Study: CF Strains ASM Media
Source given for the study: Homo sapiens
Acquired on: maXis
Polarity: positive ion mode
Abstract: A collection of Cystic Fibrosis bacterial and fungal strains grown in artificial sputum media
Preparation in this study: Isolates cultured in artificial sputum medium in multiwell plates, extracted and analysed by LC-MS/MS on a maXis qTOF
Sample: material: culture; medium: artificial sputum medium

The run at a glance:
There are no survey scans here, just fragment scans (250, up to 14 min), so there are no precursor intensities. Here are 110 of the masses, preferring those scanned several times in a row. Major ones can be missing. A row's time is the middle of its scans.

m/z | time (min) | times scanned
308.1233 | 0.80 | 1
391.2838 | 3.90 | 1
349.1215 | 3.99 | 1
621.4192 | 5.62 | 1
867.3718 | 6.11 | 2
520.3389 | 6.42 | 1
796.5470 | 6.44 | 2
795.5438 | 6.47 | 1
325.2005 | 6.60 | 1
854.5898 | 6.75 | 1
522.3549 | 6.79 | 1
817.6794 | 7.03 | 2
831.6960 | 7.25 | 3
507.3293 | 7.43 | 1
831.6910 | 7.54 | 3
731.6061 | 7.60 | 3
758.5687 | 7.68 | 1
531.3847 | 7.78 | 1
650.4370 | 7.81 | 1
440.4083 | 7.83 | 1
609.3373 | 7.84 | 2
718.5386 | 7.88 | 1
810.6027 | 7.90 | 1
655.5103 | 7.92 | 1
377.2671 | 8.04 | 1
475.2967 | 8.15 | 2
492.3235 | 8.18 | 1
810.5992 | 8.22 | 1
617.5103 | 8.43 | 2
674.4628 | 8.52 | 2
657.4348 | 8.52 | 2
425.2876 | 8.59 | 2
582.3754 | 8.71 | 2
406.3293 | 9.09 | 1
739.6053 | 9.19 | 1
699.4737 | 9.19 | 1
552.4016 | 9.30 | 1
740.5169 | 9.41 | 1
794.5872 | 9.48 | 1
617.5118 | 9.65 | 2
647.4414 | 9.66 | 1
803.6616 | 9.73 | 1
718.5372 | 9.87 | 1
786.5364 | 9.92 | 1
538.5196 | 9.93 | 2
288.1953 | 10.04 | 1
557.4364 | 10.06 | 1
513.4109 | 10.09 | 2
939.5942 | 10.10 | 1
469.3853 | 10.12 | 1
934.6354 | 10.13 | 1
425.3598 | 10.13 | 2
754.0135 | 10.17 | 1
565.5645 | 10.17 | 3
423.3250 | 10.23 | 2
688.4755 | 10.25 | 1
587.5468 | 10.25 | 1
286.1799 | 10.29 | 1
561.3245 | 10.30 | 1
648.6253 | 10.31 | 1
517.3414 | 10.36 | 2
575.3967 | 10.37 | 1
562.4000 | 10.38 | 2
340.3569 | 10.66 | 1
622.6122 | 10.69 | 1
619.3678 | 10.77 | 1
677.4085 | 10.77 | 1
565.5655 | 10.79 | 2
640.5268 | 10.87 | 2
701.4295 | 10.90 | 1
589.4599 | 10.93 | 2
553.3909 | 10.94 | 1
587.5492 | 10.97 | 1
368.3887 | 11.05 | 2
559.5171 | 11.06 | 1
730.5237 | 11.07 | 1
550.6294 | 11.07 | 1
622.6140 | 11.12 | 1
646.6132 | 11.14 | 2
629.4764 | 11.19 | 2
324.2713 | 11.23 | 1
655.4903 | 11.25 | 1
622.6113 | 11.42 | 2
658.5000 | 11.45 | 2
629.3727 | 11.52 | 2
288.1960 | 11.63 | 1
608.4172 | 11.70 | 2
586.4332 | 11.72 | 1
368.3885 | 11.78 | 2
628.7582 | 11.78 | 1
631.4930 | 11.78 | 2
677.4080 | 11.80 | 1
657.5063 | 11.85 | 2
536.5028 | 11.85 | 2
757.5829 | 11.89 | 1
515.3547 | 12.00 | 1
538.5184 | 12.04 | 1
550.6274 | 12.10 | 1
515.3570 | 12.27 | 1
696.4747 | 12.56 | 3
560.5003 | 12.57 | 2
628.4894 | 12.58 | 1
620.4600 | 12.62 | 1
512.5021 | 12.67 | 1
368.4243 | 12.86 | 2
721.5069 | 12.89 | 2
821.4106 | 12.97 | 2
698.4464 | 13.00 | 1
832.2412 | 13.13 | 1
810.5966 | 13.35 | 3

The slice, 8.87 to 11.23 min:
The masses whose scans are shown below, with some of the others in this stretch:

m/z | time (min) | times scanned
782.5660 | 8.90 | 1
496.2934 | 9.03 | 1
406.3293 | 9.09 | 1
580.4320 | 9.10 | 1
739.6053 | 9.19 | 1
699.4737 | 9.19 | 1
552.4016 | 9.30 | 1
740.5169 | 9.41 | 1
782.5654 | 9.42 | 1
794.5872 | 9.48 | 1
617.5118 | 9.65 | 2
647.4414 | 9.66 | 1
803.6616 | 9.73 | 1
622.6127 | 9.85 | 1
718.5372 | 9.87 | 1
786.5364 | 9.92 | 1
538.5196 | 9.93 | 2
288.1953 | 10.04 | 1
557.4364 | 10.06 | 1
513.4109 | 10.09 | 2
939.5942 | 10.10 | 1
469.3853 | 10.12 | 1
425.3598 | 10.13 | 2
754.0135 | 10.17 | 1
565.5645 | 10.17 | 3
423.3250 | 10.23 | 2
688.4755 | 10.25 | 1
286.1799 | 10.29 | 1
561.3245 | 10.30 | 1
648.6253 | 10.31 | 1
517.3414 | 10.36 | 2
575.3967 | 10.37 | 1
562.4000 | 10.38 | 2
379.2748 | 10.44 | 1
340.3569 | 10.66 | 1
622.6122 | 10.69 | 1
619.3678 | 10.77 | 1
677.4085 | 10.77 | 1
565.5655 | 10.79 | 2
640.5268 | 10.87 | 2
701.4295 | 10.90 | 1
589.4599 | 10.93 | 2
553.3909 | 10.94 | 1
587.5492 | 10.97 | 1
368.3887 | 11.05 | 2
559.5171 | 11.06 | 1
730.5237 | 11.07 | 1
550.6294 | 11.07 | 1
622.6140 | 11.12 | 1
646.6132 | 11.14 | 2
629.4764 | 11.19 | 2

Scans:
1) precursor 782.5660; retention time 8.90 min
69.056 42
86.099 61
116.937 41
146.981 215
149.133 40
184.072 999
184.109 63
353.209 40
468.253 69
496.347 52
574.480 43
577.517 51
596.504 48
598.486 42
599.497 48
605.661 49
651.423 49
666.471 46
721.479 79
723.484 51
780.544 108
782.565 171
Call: Likely the lipid PC 36:4 (C44H80NO8P, [M+H]+).
Fragment ions:
  149.133 C11H17+
  184.072 C5H15NO4P+
  184.109 C6H19NO3P+
  468.253 C24H39NO6P+
  577.517 C37H69O4+
  598.486 C38H64NO4+
  782.565 C44H81NO8P+ precursor

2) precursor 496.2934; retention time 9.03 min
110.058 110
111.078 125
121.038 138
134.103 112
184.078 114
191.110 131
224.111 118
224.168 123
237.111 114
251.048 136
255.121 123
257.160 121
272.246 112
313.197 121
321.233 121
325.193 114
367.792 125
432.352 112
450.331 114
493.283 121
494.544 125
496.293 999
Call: Best ion formula, uncertain: C28H44NNaO3P+. This ion alone may not settle the call.

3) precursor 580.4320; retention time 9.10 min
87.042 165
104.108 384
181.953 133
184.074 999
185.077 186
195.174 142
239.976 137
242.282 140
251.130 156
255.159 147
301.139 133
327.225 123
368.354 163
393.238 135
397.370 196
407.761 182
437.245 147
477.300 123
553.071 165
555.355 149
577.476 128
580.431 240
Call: Lipid: LPC 22:0 (C30H62NO7P, [M+H]+).
Fragment ions:
  104.108 C5H14NO+
  184.074 C5H15NO4P+
  195.174 C13H23O+
  255.159 C14H23O4+
  301.139 C11H26O7P+
  368.354 C23H46NO2+
  393.238 C19H38O6P+
  397.370 C25H49O3+
  580.431 C30H63NO7P+ precursor

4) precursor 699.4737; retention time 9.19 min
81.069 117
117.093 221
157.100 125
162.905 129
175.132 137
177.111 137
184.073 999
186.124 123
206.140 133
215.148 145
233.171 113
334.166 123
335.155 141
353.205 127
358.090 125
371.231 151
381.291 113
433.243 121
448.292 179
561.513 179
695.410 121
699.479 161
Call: Best ion formula, uncertain: C37H68N2O8P+.
Fragment ions:
  81.069 C6H9+
  175.132 C9H19O3+
  184.073 C5H15NO4P+
  206.140 C9H20NO4+
  334.166 C18H24NO5+
  433.243 C20H38N2O6P+

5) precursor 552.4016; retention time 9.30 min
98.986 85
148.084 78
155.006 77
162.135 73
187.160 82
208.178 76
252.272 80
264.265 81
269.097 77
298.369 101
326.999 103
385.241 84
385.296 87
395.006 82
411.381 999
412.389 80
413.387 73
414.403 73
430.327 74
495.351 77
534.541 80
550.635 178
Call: Best ion formula, uncertain: C28H59NO7P+.
Fragment ions:
  411.381 C26H51O3+

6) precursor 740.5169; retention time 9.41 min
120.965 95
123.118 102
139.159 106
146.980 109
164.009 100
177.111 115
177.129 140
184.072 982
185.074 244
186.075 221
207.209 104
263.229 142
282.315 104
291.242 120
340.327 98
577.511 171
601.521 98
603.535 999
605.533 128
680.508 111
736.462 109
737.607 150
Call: Best ion formula, uncertain: C41H75NO8P+.
Fragment ions:
  123.118 C9H15+
  164.009 C4H7NO4P+
  184.072 C5H15NO4P+
  282.315 C19H40N+
  601.521 C39H69O4+
  603.535 C39H71O4+

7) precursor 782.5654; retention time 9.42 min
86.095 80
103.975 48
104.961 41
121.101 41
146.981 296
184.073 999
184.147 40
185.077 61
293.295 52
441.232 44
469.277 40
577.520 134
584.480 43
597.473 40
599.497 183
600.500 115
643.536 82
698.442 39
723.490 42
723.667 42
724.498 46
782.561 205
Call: Best ion formula, uncertain: C42H82NNaO8P+.
Fragment ions:
  121.101 C9H13+
  146.981 C2H5NaO4P+
  600.500 C36H67NNaO4+
  643.536 C36H77NaO5P+
  723.490 C39H73NaO8P+ loss of C3H9N
  782.561 C42H82NNaO8P+ precursor

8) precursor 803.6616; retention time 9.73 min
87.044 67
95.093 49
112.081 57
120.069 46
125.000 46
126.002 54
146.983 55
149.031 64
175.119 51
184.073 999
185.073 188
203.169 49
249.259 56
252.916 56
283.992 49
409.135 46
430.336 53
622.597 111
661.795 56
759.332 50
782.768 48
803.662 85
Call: Best ion formula, uncertain: C45H92N2O7P+.
Fragment ions:
  87.044 C4H7O2+
  125.000 C2H6O4P+
  146.983 C4H4O4P+
  184.073 C5H15NO4P+
  249.259 C18H33+
  622.597 C43H76NO+
  803.662 C45H92N2O7P+ precursor

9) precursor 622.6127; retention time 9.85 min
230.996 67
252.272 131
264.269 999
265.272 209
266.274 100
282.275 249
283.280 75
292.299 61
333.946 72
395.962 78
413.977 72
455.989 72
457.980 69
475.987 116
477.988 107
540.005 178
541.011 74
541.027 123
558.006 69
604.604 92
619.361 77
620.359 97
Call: C40H80NO3+; most likely C40H79NO3 as [M+H]+. No structure assigned.

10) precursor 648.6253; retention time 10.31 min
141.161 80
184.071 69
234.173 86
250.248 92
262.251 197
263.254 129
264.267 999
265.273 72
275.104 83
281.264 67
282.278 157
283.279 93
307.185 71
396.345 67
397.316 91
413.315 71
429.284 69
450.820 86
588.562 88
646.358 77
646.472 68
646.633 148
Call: Likely the lipid Cer 42:2;O2 (C42H81NO3, [M+H]+).
Fragment ions:
  262.251 C18H32N+
  264.267 C18H34N+
  282.278 C18H36NO+
  396.345 C24H46NO3+

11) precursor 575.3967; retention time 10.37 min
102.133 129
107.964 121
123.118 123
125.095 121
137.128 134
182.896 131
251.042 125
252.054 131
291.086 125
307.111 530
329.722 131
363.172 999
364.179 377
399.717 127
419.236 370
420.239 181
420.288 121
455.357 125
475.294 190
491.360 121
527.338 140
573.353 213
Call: Fragments with one fitting formula: 123.118 C9H15+.

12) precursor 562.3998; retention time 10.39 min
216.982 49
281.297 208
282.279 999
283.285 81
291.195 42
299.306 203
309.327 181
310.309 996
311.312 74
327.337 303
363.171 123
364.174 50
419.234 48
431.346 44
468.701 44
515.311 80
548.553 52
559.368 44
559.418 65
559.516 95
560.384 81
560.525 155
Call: Best ion formula, uncertain: C33H57NO4P+.
Candidates for C33H53O4P [M+NH4]+, with the chance of each:
  bis(2,4-ditert-butylphenyl) pentyl phosphate, CCCCCOP(=O)(Oc1ccc(C(C)(C)C)cc1C(C)(C)C)Oc1ccc(C(C)(C)C)cc1C(C)(C)C, p=0.12
  not listed, p=0.88
Fragment ions:
  282.279 C18H36NO+
  310.309 C20H40NO+
  363.171 C20H28O4P+
  419.234 C24H36O4P+

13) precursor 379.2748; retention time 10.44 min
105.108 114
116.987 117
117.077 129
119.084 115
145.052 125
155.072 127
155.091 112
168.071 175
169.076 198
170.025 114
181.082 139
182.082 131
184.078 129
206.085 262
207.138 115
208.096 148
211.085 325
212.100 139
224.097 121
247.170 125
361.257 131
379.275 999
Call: Best ion formula, uncertain: C25H35N2O+.

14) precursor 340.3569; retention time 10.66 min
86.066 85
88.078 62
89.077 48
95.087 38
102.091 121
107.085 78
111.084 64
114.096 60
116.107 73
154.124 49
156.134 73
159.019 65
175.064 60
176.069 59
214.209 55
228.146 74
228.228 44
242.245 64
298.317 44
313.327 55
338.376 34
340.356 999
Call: Best ion formula, uncertain: C22H46NO+.

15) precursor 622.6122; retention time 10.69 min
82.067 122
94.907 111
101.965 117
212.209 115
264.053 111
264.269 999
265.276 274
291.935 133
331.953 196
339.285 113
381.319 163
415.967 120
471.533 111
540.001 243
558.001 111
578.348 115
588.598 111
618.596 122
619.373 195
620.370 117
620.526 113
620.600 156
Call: Likely the lipid Cer 40:1;O2 (C40H79NO3, [M+H]+).

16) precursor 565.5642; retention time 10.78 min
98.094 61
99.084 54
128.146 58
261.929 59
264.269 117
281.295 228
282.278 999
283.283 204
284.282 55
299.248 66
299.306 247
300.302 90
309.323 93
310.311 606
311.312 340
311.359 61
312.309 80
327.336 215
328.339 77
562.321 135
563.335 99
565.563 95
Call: Likely N-[2-(hexadecanoylamino)ethyl]octadecanamide, CCCCCCCCCCCCCCCCCC(=O)NCCNC(=O)CCCCCCCCCCCCCCC or a close isomer (C36H72N2O2, [M+H]+).
Fragment ions:
  264.269 C18H34N+
  281.295 C18H37N2+
  282.278 C18H36NO+
  299.306 C18H39N2O+
  310.311 C20H40NO+
  327.336 C20H43N2O+
  565.563 C36H73N2O2+ precursor

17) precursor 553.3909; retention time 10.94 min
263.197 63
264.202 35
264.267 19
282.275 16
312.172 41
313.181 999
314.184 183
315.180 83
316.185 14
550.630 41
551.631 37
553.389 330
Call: C30H58NaO5S+; most likely C30H58O5S as [M+Na]+. No structure assigned.
Candidates for C30H58O5S [M+Na]+, with the chance of each:
  Didodecyl 3,3'-sulphinylbispropionate, CCCCCCCCCCCCOC(=O)CC[S+]([O-])CCC(=O)OCCCCCCCCCCCC, p=0.37
  not listed, p=0.63
Fragment ions:
  263.197 C15H28NaO2+
  553.389 C30H58NaO5S+ precursor

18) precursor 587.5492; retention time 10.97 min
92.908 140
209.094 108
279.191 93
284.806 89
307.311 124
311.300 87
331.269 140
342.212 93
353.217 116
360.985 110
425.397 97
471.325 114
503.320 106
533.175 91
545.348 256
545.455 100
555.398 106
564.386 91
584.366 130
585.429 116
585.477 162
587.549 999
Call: Best ion formula, uncertain: C36H72N2NaO2+. This ion alone may not settle the call.

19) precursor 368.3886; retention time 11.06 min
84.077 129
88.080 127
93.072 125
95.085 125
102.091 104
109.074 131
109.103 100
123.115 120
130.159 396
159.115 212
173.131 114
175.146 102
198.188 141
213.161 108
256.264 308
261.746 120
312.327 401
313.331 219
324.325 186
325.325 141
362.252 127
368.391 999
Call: Best ion formula, uncertain: C24H50NO+.

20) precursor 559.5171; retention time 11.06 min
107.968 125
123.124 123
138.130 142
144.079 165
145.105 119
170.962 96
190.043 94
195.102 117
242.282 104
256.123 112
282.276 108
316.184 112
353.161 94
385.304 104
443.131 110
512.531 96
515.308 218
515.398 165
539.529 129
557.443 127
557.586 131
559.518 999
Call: Best ion formula, uncertain: C34H68N2NaO2+. This ion alone may not settle the call.

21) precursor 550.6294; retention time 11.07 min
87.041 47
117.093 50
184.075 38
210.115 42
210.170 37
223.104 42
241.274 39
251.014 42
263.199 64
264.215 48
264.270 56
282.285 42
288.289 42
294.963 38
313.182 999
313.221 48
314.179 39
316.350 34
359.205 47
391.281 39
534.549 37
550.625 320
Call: Best ion formula, uncertain: C38H80N+. Some main peaks are unassigned, so the spectrum may be mixed.

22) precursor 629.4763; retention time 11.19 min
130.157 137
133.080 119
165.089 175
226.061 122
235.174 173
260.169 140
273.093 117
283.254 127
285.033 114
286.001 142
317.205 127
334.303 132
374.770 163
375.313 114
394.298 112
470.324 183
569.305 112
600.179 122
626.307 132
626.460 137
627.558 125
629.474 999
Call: Best ion formula, uncertain: C37H66NaO6+. This scan alone may not settle the call. Some main peaks are unassigned, so the spectrum may be mixed.

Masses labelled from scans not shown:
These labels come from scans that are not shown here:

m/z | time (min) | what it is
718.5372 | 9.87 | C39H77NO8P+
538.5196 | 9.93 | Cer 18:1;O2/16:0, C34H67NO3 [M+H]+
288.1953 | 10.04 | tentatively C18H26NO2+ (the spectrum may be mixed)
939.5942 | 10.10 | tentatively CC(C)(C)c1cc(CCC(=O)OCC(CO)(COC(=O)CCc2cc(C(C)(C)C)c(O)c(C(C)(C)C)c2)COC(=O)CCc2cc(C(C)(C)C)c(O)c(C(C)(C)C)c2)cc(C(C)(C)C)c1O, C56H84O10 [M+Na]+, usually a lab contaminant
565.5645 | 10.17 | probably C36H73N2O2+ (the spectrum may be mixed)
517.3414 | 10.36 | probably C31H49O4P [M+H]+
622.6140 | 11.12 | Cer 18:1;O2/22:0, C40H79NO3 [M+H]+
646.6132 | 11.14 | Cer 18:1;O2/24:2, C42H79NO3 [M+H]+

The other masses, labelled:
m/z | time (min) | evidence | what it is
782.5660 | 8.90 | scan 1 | likely PC 36:4, C44H80NO8P [M+H]+
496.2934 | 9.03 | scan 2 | tentatively C28H44NNaO3P+
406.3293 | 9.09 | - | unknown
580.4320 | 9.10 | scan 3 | LPC 22:0, C30H62NO7P [M+H]+
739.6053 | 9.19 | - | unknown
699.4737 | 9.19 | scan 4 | tentatively C37H68N2O8P+
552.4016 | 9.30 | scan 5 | tentatively C28H59NO7P+
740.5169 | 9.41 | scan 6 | tentatively C41H75NO8P+
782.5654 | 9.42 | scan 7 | tentatively C42H82NNaO8P+
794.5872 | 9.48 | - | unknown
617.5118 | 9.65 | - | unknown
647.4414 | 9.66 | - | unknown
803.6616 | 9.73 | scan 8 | tentatively C45H92N2O7P+
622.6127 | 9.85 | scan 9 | probably C40H79NO3 [M+H]+
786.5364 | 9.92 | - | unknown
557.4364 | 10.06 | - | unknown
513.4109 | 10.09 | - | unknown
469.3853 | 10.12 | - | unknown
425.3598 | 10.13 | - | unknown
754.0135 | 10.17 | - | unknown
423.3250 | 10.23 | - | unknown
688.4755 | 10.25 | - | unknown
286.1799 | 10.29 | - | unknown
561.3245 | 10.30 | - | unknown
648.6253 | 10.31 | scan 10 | likely Cer 42:2;O2, C42H81NO3 [M+H]+
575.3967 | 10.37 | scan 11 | unknown
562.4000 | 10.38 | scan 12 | tentatively C33H57NO4P+
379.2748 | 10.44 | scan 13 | tentatively C25H35N2O+
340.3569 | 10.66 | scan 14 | tentatively C22H46NO+
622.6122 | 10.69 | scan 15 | likely Cer 40:1;O2, C40H79NO3 [M+H]+
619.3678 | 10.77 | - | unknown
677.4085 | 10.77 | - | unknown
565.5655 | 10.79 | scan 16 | likely N-[2-(hexadecanoylamino)ethyl]octadecanamide or an isomer, C36H72N2O2 [M+H]+, usually a lab contaminant
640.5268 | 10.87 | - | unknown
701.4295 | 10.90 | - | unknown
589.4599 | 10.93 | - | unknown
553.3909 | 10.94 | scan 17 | probably C30H58O5S [M+Na]+
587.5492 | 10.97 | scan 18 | tentatively C36H72N2NaO2+
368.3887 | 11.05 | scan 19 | tentatively C24H50NO+
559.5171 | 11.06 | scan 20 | tentatively C34H68N2NaO2+
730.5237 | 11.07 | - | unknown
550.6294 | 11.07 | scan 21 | tentatively C38H80N+ (the spectrum may be mixed)
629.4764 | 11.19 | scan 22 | tentatively C37H66NaO6+ (the spectrum may be mixed)